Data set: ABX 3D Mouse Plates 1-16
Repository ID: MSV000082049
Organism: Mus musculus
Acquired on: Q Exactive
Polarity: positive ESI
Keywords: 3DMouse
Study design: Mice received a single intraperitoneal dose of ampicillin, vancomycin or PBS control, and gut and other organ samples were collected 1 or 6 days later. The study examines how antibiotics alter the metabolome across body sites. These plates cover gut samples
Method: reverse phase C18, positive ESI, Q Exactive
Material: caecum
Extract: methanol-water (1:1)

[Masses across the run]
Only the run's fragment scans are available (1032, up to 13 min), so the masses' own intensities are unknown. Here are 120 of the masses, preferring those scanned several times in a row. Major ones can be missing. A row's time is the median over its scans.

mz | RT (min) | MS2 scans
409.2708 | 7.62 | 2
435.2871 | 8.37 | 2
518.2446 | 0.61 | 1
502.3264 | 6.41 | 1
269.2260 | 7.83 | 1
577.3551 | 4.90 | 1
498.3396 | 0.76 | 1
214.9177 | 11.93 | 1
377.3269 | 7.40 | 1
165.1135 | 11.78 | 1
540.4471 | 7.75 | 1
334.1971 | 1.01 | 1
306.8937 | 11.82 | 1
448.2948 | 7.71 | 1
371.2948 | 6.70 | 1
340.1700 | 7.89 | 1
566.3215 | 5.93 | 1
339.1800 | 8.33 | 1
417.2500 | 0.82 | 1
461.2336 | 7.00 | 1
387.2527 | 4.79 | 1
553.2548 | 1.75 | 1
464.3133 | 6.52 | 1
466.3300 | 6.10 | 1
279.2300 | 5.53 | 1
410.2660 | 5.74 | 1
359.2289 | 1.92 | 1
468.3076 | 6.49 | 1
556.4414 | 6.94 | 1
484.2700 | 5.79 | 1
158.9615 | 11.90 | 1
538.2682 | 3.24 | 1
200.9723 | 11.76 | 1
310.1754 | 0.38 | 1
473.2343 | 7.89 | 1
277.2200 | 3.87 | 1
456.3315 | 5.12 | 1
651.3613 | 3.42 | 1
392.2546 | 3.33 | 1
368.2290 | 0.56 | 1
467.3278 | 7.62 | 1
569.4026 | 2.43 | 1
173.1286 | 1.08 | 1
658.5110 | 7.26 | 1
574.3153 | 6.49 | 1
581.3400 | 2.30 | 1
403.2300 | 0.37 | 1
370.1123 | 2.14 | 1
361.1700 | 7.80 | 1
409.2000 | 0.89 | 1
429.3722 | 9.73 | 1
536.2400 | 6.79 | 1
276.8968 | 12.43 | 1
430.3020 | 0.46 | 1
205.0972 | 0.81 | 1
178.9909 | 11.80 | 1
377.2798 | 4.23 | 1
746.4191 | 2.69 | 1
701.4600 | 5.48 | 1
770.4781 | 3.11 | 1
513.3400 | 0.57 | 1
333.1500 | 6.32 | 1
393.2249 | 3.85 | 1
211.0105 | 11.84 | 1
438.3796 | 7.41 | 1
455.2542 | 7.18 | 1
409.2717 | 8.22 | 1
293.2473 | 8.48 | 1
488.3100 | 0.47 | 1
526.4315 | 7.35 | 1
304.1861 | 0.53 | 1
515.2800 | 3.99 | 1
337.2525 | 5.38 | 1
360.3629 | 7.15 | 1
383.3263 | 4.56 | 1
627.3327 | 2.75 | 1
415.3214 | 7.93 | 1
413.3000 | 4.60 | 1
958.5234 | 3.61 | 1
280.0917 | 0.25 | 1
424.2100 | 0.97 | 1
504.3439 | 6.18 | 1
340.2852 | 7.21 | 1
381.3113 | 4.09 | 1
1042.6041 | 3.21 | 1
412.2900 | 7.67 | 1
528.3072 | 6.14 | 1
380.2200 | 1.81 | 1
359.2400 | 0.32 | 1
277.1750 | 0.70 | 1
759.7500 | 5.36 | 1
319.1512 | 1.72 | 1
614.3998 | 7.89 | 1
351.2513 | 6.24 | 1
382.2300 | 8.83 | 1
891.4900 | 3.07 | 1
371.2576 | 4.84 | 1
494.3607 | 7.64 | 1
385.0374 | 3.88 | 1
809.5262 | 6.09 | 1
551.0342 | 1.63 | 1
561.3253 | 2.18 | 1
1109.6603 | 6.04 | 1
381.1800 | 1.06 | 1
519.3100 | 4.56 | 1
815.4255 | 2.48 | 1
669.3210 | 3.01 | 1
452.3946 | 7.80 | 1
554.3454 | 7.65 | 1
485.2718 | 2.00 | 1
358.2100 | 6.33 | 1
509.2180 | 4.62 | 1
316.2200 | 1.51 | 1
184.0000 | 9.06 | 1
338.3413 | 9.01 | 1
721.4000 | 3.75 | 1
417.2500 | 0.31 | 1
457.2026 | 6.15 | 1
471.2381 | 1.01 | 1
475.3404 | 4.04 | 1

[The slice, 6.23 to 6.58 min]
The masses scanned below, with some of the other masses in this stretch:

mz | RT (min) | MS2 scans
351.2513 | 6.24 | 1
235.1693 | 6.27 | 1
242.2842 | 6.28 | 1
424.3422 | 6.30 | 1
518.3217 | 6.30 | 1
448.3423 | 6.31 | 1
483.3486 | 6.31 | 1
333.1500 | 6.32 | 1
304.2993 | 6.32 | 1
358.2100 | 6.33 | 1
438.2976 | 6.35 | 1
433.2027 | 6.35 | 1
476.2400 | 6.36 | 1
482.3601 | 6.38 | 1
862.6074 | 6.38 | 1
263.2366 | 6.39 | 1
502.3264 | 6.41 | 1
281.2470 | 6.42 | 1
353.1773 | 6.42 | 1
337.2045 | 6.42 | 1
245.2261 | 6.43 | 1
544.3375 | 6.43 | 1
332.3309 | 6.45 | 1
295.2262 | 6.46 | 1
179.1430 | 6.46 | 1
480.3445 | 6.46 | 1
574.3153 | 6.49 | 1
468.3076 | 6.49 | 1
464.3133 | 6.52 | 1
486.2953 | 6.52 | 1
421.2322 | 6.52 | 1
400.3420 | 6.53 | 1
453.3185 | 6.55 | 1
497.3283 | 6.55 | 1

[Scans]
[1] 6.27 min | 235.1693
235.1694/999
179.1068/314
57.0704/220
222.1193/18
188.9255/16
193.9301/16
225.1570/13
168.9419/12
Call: Ion C15H23O2+, likely [M+H]+ of C15H22O2; structure open. Estimated probability 0.95.
Peak formulas, by exact mass: 235.1694: C15H23O2+ (precursor) | 179.1068: C11H15O2+ | 57.0704: C4H9+
Candidates for C15H22O2 [M+H]+, with the chance of each: 3,5-Ditert-butyl-4-hydroxybenzaldehyde, CC(C)(C)c1cc(C=O)cc(C(C)(C)C)c1O 0.46 | 3,5-Di-tert-butylsalicylaldehyde, CC(C)(C)c1cc(C=O)c(O)c(C(C)(C)C)c1 0.07 | other 0.47

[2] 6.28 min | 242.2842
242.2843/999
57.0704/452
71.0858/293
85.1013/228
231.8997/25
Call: Composition C16H36N+; not identified further. Estimated probability 1.00. Class: Organonitrogen compounds.
Peak formulas, by exact mass: 242.2843: C16H36N+ (precursor) | 85.1013: C6H13+ | 71.0858: C5H11+ | 57.0704: C4H9+

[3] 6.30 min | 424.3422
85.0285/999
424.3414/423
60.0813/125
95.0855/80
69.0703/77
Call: Composition C25H46NO4+; not identified further. Estimated probability 1.00. Class: Fatty Acyls.
Peak formulas, by exact mass: 424.3414: C25H46NO4+ (precursor) | 95.0855: C7H11+ | 85.0285: C4H5O2+ | 69.0703: C5H9+ | 60.0813: C3H10N+

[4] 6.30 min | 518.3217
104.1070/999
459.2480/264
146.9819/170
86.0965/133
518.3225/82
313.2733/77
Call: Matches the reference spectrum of LPC 16:0: C24H50NO7P, ion [M+Na]+.
Peak formulas, by exact mass: 518.3225: C24H50NNaO7P+ (precursor) | 459.2480: C21H41NaO7P+ | 313.2733: C19H37O3+ | 146.9819: C2H5NaO4P+ | 104.1070: C5H14NO+ | 86.0965: C5H12N+

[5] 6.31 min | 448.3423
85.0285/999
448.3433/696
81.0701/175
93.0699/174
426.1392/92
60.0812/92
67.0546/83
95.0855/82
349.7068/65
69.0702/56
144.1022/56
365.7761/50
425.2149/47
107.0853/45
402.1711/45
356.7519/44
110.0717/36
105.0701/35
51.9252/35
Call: Level 3: C27H45NO4 | [M+H]+ | CAR 20:4 or isomer. Compound class: acylcarnitine.
Peak formulas, by exact mass: 448.3433: C27H46NO4+ (precursor) | 107.0853: C8H11+ | 105.0701: C8H9+ | 95.0855: C7H11+ | 93.0699: C7H9+ | 85.0285: C4H5O2+ | 81.0701: C6H9+ | 69.0702: C5H9+ | 67.0546: C5H7+ | 60.0812: C3H10N+

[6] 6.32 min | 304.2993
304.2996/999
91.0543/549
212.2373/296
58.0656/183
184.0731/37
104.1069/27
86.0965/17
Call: Benzododecinium, CCCCCCCCCCCC[N+](C)(C)Cc1ccccc1 or a close isomer (C21H38N, [M]+). Estimated probability 0.96. Class: Benzene and substituted derivatives.
Peak formulas, by exact mass: 304.2996: C21H38N+ (precursor) | 212.2373: C14H30N+ | 91.0543: C7H7+ | 58.0656: C3H8N+

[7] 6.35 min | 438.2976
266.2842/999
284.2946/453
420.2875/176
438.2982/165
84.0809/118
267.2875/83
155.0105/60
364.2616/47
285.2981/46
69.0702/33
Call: C21H44NO6P, seen as [M+H]+: LPE O-16:1. The chain is known only by its carbons and double bonds. Belongs to ether lysophosphatidylethanolamine.
Peak formulas, by exact mass: 438.2982: C21H45NO6P+ (precursor) | 420.2875: C21H43NO5P+ | 364.2616: C18H39NO4P+ | 284.2946: C18H38NO+ | 266.2842: C18H36N+ | 155.0105: C3H8O5P+ | 84.0809: C5H10N+

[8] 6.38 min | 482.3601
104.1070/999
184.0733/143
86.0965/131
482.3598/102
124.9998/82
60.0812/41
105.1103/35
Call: LPC O-16:0, C24H52NO6P, [M+H]+ (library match).
Peak formulas, by exact mass: 482.3598: C24H53NO6P+ (precursor) | 184.0733: C5H15NO4P+ | 124.9998: C2H6O4P+ | 104.1070: C5H14NO+ | 86.0965: C5H12N+ | 60.0812: C3H10N+

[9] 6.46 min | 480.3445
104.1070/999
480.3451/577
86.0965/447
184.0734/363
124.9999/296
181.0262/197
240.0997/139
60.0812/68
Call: Composition C24H51NO6P+; not identified further. Estimated probability 1.00.
Peak formulas, by exact mass: 480.3451: C24H51NO6P+ (precursor) | 240.0997: C8H19NO5P+ | 184.0734: C5H15NO4P+ | 181.0262: C5H10O5P+ | 124.9999: C2H6O4P+ | 104.1070: C5H14NO+ | 86.0965: C5H12N+ | 60.0812: C3H10N+

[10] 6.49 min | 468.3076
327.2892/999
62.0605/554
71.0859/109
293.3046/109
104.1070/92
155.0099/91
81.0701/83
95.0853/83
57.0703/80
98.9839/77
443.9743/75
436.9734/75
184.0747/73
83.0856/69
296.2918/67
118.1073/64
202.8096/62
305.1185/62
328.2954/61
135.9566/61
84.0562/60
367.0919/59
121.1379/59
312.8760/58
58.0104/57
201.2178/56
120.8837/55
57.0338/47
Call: Composition C22H47NO7P+; not identified further. Estimated probability 1.00. Class: Glycerophospholipids.
Peak formulas, by exact mass: 327.2892: C20H39O3+ | 155.0099: C3H8O5P+ | 104.1070: C5H14NO+ | 98.9839: H4O4P+ | 95.0853: C7H11+ | 83.0856: C6H11+ | 81.0701: C6H9+ | 71.0859: C5H11+ | 62.0605: C2H8NO+ | 57.0703: C4H9+ | 57.0338: C3H5O+

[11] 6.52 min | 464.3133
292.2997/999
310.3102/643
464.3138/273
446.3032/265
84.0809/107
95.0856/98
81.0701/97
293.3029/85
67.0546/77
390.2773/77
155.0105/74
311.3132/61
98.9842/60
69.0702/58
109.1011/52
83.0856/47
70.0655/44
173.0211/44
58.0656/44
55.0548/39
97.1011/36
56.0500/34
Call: Ion C23H47NO6P+, likely [M+H]+ of C23H46NO6P; structure open. Estimated probability 0.98. Class: Glycerophospholipids.
Peak formulas, by exact mass: 464.3138: C23H47NO6P+ (precursor) | 446.3032: C23H45NO5P+ | 390.2773: C20H41NO4P+ | 310.3102: C20H40NO+ | 292.2997: C20H38N+ | 173.0211: C3H10O6P+ | 155.0105: C3H8O5P+ | 109.1011: C8H13+ | 98.9842: H4O4P+ | 95.0856: C7H11+ | 84.0809: C5H10N+ | 83.0856: C6H11+ | 81.0701: C6H9+ | 70.0655: C4H8N+ | 69.0702: C5H9+ | 67.0546: C5H7+ | 58.0656: C3H8N+
Candidates for C23H46NO6P [M+H]+, with the chance of each: CCCCCC=CCC=CCCCCCCCCNCCOP(=O)(O)OCC(O)CO (in silico) 0.13 | other 0.87

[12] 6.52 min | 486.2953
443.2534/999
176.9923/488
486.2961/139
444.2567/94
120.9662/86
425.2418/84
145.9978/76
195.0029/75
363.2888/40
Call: Appears at about the same time as scan 11, and the two masses fit one molecule, C23H46NO6P, as [M+H]+ there and [M+Na]+ here. Lipid LPE O-18:2 (C23H46NO6P, [M+Na]+); chains and positions are not fixed. Estimated probability 0.90.
Peak formulas, by exact mass: 486.2961: C23H46NNaO6P+ (precursor) | 443.2534: C21H41NaO6P+ | 425.2418: C21H39NaO5P+ | 195.0029: C3H9NaO6P+ | 176.9923: C3H7NaO5P+ | 145.9978: C2H6NNaO3P+

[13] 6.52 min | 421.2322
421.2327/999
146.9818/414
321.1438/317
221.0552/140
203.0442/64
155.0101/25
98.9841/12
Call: Ion C18H39NaO7P+, likely [M+Na]+ of C18H39O7P; structure open. Estimated probability 1.00. Class: Organic phosphoric acids and derivatives.
Peak formulas, by exact mass: 421.2327: C18H39NaO7P+ (precursor) | 321.1438: C12H27NaO6P+ | 221.0552: C6H15NaO5P+ | 203.0442: C6H13NaO4P+ | 146.9818: C2H5NaO4P+
Candidates for C18H39O7P [M+Na]+, with the chance of each: Tri(butoxyethyl)phosphate, CCCCOCCOP(=O)(OCCOCCCC)OCCOCCCC 0.17 | other 0.83

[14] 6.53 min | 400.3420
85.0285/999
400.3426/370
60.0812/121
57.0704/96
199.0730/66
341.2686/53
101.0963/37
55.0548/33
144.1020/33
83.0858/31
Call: Composition C23H46NO4+; not identified further. Estimated probability 1.00. Class: Fatty Acyls.
Peak formulas, by exact mass: 400.3426: C23H46NO4+ (precursor) | 341.2686: C20H37O4+ | 85.0285: C4H5O2+ | 60.0812: C3H10N+ | 57.0704: C4H9+

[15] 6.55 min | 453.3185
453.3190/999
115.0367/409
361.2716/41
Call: Ion C24H46NaO6+, likely [M+Na]+ of C24H46O6; structure open. Estimated probability 0.96.
Peak formulas, by exact mass: 453.3190: C24H46NaO6+ (precursor) | 361.2716: C21H38NaO3+ | 115.0367: C3H8NaO3+

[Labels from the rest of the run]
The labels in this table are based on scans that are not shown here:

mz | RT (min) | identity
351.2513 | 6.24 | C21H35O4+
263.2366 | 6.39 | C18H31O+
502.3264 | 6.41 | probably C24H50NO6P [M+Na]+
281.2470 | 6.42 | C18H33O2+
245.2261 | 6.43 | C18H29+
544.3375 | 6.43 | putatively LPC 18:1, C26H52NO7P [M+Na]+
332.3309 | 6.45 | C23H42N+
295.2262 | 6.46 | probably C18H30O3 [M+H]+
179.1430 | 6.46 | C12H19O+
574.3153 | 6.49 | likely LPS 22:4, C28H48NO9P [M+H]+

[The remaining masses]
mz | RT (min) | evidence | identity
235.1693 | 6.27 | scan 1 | probably C15H22O2 [M+H]+
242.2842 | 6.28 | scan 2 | C16H36N+
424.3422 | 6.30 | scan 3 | C25H46NO4+
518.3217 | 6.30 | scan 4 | putatively LPC 16:0, C24H50NO7P [M+Na]+
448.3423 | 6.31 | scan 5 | tentatively CAR 20:4 or an isomer, C27H45NO4 [M+H]+
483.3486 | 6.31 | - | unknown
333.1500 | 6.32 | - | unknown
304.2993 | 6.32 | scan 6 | Benzododecinium or an isomer, C21H38N [M]+, usually a lab contaminant
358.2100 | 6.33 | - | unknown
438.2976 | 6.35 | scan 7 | putatively LPE O-16:1, C21H44NO6P [M+H]+
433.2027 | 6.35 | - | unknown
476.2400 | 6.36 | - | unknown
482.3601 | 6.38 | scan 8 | putatively LPC O-16:0, C24H52NO6P [M+H]+
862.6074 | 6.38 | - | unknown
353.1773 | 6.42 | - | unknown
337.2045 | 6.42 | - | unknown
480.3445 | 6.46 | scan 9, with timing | probably [M+H]+ of the molecule that gives 502.3264 (C24H50NO6P)
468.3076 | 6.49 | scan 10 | C22H47NO7P+
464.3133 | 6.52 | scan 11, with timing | probably [M+H]+ of the molecule that gives 486.2953 (LPE O-18:2)
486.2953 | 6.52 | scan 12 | LPE O-18:2, C23H46NO6P [M+Na]+
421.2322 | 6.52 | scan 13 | probably C18H39O7P [M+Na]+
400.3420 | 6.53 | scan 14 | C23H46NO4+
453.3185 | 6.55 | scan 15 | probably C24H46O6 [M+Na]+
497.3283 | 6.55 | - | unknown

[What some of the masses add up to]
- At 6.41 min, 2 masses probably come from one molecule, C24H50NO6P: 502.3264 [M+Na]+ and 480.3445 [M+H]+.
- At 6.52 min, 2 masses probably come from one molecule, LPE O-18:2 (C23H46NO6P): 486.2953 [M+Na]+ and 464.3133 [M+H]+.